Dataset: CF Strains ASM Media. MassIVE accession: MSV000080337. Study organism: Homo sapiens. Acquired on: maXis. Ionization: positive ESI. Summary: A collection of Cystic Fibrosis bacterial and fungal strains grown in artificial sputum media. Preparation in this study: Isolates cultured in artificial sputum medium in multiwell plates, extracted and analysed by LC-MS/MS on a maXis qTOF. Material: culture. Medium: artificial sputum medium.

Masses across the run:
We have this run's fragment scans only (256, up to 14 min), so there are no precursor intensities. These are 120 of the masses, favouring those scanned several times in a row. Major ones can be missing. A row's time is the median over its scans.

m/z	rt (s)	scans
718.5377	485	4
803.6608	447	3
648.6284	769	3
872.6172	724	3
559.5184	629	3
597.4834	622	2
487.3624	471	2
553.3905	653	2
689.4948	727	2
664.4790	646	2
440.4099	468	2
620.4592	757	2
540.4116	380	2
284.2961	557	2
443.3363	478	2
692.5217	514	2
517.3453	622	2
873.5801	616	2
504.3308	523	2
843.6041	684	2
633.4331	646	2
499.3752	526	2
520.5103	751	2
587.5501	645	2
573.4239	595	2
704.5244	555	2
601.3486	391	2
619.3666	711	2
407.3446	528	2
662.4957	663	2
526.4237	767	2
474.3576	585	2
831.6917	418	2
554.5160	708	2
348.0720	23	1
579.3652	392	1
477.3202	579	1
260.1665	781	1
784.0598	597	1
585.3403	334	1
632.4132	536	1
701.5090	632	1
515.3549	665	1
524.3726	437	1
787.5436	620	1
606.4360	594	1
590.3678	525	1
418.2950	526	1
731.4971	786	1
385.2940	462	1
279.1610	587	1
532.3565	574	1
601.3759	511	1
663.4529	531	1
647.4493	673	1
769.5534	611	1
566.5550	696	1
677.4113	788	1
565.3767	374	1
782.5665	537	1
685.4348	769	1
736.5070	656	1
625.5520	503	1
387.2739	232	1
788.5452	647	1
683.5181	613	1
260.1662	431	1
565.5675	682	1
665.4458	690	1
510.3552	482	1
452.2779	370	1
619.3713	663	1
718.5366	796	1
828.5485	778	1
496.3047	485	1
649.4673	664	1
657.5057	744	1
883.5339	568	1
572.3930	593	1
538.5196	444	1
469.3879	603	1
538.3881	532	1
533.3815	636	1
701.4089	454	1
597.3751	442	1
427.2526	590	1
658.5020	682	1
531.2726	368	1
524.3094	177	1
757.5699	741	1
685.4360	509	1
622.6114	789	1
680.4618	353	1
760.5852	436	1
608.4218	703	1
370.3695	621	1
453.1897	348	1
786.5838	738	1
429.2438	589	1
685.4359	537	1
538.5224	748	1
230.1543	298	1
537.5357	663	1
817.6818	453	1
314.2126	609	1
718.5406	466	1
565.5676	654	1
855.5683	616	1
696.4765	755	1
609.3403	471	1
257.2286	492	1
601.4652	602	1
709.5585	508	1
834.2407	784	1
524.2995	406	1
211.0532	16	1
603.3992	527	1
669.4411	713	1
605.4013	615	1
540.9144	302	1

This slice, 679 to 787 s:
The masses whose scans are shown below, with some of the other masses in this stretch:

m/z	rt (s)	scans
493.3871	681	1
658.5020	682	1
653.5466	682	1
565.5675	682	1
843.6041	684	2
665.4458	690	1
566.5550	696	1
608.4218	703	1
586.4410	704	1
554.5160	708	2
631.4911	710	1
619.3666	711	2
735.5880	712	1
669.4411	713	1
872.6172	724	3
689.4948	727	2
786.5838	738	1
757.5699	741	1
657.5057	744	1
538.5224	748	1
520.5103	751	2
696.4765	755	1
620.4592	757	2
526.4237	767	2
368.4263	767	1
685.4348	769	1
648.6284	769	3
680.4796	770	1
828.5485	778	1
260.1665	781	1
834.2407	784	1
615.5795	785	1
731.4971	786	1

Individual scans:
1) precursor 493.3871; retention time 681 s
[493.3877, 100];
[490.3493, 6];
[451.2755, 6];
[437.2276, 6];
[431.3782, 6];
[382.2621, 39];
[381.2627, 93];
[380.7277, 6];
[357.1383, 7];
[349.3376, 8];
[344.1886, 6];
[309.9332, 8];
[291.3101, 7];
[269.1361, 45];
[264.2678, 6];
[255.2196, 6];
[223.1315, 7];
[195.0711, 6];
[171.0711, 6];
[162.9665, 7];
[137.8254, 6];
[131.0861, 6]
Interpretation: Likely formula C28H54O5 ([M+Na]+, ion C28H54NaO5+). A better scan would help confirm this. Confidence 0.78.
Ranked candidates for C28H54O5 [M+Na]+:
  0.17 2-ethylhexyl 6-[6-(2-ethylhexoxy)-6-oxohexoxy]hexanoate, CCCCC(CC)COC(=O)CCCCCOCCCCCC(=O)OCC(CC)CCCC
  0.83 something else
Annotated peaks:
  131.0861 = C10H11+
  381.2627 = C20H38NaO5+
  493.3877 = precursor

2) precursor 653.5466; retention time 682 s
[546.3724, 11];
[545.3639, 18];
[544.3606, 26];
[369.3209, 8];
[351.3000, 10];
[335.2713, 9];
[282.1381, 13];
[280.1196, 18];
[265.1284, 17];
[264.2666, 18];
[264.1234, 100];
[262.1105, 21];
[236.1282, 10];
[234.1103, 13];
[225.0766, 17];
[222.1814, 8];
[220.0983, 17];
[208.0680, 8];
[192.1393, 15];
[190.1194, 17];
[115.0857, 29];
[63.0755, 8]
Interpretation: Fragments with one fitting formula: 115.0857 C5H11N2O+.

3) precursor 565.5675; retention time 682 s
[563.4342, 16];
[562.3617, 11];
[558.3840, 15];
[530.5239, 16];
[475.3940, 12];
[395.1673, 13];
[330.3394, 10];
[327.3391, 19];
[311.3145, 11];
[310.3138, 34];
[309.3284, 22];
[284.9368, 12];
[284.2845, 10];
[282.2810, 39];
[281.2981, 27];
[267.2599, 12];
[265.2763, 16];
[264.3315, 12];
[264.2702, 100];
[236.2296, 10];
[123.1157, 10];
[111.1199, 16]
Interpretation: Tentative composition C36H73N2O2+. A better scan would help confirm this.

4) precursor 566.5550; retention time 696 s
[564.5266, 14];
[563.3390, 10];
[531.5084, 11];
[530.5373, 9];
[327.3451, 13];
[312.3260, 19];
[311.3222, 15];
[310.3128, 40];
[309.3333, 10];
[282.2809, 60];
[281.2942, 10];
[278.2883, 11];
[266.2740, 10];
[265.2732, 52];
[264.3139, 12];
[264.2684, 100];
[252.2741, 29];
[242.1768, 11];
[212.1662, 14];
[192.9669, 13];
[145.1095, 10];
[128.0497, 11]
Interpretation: Tentatively the lipid Cer 36:1;O2 (C36H71NO3, [M+H]+). Confidence 0.57.
Annotated peaks:
  212.1662 = C12H22NO2+
  242.1768 = C13H24NO3+
  264.2684 = C18H34N+
  282.2809 = C18H36NO+
  310.3128 = C20H40NO+
  312.3260 = C20H42NO+

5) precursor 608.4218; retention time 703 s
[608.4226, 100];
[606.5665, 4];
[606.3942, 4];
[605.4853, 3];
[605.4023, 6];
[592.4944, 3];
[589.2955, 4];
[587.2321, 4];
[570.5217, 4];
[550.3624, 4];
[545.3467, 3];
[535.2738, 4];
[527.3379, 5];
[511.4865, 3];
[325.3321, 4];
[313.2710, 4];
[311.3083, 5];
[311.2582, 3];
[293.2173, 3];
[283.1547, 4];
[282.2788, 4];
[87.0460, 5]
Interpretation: Tentative composition C36H60NNaO3P+. Another ion of the same compound would help confirm this.

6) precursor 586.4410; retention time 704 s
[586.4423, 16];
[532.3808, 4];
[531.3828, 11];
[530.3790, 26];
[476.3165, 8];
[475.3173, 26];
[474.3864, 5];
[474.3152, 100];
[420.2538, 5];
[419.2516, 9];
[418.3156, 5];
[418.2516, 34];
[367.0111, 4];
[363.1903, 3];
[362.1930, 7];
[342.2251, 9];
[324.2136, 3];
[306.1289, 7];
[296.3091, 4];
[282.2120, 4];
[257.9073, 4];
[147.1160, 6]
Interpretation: Likely formula C36H60NO3P ([M+H]+, ion C36H61NO3P+). Confidence 0.79. Likely class: Benzene and substituted derivatives.
Ranked candidates for C36H60NO3P [M+H]+:
  0.11 CCCCN(CCCC)P(=O)(Oc1ccc(C(C)(C)C)cc1C(C)(C)C)Oc1ccc(C(C)(C)C)cc1C(C)(C)C (in silico)
  0.03 CC(C)(C)c1cc(C(C)(C)C)c(OP(N)(=O)Oc2c(C(C)(C)C)cc(C(C)(C)C)cc2C(C)(C)C)c(C(C)(C)C)c1 (in silico)
  0.86 something else
Annotated peaks:
  147.1160 = C11H15+
  418.2516 = C24H37NO3P+
  474.3152 = C28H45NO3P+
  530.3790 = C32H53NO3P+ loss of C4H8
  586.4423 = precursor

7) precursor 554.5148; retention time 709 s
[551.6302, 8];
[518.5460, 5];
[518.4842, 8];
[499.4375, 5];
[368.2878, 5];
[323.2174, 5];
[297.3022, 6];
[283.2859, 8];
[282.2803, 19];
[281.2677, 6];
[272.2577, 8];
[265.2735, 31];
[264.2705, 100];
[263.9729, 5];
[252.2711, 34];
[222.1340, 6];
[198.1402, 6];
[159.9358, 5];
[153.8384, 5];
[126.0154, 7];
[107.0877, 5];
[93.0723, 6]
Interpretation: Likely the lipid Cer 34:1;O3 (C34H67NO4, [M+H]+). Confidence 0.74.
Annotated peaks:
  264.2705 = C18H34N+
  272.2577 = C16H34NO2+
  282.2803 = C18H36NO+

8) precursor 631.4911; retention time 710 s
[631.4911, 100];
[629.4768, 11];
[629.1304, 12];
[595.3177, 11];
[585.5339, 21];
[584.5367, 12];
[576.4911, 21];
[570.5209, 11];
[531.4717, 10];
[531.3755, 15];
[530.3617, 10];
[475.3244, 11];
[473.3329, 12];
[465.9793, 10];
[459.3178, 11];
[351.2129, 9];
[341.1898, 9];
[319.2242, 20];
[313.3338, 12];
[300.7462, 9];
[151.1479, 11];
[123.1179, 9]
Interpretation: Tentative composition C37H68NaO6+. A better scan would help confirm this.

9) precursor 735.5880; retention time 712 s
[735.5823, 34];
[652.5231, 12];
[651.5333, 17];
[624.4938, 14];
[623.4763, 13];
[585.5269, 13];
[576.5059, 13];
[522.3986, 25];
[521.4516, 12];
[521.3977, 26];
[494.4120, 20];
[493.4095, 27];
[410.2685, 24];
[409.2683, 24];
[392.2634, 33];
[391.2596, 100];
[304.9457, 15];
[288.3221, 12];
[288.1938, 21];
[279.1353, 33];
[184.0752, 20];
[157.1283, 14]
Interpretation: Ranked ion formulas (unconfirmed): C43H79N2O7+ 0.09.

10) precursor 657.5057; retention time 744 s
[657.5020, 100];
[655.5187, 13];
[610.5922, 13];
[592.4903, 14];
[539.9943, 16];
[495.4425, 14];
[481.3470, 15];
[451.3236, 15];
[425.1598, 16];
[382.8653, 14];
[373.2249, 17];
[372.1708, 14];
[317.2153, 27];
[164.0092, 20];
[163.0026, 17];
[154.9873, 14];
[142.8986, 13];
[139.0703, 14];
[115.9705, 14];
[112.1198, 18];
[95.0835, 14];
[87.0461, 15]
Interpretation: Tentative composition C39H70NaO6+. Much of the strong signal is not assigned to this ion.

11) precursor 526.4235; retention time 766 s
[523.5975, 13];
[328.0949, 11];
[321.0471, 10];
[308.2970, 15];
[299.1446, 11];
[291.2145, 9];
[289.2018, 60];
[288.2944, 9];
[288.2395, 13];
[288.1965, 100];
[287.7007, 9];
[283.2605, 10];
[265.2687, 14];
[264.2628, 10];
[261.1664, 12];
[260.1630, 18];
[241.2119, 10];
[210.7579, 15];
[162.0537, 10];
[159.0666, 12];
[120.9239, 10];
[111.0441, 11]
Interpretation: Tentative composition C34H56NO3+. A better scan would help confirm this. Confidence 0.85.
Annotated peaks:
  111.0441 = C6H7O2+
  162.0537 = C9H8NO2+
  260.1630 = C16H22NO2+
  288.1965 = C18H26NO2+
  308.2970 = C20H38NO+

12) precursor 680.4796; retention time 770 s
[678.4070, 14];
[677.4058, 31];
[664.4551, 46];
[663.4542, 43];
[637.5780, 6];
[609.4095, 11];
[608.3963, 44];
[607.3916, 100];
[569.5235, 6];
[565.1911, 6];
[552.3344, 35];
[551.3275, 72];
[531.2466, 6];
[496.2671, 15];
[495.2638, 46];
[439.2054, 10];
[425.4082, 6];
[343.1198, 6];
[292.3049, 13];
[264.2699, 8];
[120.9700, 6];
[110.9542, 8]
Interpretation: [M+NH4]+ of C42H63O4P, probably Tris(2,4-di-tert-butylphenyl)phosphate, CC(C)(C)c1ccc(OP(=O)(Oc2ccc(C(C)(C)C)cc2C(C)(C)C)Oc2ccc(C(C)(C)C)cc2C(C)(C)C)c(C(C)(C)C)c1. Confidence 0.78.
Ranked candidates for C42H63O4P [M+NH4]+:
  0.78 Tris(2,4-di-tert-butylphenyl)phosphate, CC(C)(C)c1ccc(OP(=O)(Oc2ccc(C(C)(C)C)cc2C(C)(C)C)Oc2ccc(C(C)(C)C)cc2C(C)(C)C)c(C(C)(C)C)c1
  0.22 something else
Annotated peaks:
  264.2699 = C18H34N+
  439.2054 = C26H32O4P+
  495.2638 = C30H40O4P+
  551.3275 = C34H48O4P+
  607.3916 = C38H56O4P+ loss of C4H11N
  609.4095 = C38H58O4P+ loss of C4H9N
  663.4542 = C42H64O4P+ loss of NH3

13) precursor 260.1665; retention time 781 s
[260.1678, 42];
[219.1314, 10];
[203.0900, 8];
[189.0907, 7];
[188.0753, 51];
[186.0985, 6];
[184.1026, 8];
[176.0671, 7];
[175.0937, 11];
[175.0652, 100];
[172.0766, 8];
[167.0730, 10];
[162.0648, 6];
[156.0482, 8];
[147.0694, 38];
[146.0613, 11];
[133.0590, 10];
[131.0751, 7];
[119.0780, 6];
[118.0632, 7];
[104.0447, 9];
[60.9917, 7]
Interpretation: Composition C16H22NO2+; not identified further. A better scan would help confirm this. Much of the strong signal is not assigned to this ion.

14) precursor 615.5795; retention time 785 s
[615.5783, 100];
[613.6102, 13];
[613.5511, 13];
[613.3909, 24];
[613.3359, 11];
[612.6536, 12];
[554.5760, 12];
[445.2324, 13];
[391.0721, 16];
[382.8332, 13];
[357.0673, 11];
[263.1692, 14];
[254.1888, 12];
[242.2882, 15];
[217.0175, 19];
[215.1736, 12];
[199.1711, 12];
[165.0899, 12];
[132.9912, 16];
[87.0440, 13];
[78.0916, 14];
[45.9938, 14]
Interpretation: Tentative composition C38H76N2NaO2+. Another ion of the same compound would help confirm this.

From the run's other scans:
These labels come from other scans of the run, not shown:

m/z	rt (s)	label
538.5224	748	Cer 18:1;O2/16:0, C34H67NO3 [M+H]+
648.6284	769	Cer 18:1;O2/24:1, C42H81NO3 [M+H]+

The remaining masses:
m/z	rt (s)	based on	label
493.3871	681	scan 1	probably C28H54O5 [M+Na]+
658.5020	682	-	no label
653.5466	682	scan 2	no label
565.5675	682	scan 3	tentatively C36H73N2O2+
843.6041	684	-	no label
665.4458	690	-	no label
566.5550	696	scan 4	tentatively Cer 36:1;O2, C36H71NO3 [M+H]+
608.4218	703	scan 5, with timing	probably [M+Na]+ of the molecule that gives 586.4410 (C36H60NO3P)
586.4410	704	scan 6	probably C36H60NO3P [M+H]+
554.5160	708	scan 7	likely Cer 34:1;O3, C34H67NO4 [M+H]+
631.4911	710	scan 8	tentatively C37H68NaO6+
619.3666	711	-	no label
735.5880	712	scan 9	no label
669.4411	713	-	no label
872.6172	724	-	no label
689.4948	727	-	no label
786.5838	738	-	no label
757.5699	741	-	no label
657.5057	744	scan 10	tentatively C39H70NaO6+ (the spectrum may be mixed)
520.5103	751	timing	probably [M+H-H2O]+ of the molecule that gives 538.5224 (Cer 18:1;O2/16:0)
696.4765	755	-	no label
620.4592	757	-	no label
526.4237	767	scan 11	tentatively C34H56NO3+
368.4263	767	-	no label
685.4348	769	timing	probably [M+Na]+ of the molecule that gives 680.4796 (likely Tris(2,4-di-tert-butylphenyl)phosphate), usually a lab contaminant
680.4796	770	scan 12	likely Tris(2,4-di-tert-butylphenyl)phosphate, C42H63O4P [M+NH4]+, usually a lab contaminant
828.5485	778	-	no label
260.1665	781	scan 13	probably C16H22NO2+ (the spectrum may be mixed)
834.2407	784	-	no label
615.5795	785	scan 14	tentatively C38H76N2NaO2+
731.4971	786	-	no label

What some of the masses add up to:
- At 704 s, 2 masses probably come from one molecule, C36H60NO3P: 586.4410 [M+H]+ and 608.4218 [M+Na]+.
- At 748 s, 2 masses probably come from one molecule, Cer 18:1;O2/16:0 (C34H67NO3): 538.5224 [M+H]+ and 520.5103 [M+H-H2O]+.
- At 770 s, 2 masses probably come from one molecule, likely Tris(2,4-di-tert-butylphenyl)phosphate (C42H63O4P), usually a lab contaminant: 680.4796 [M+NH4]+ and 685.4348 [M+Na]+.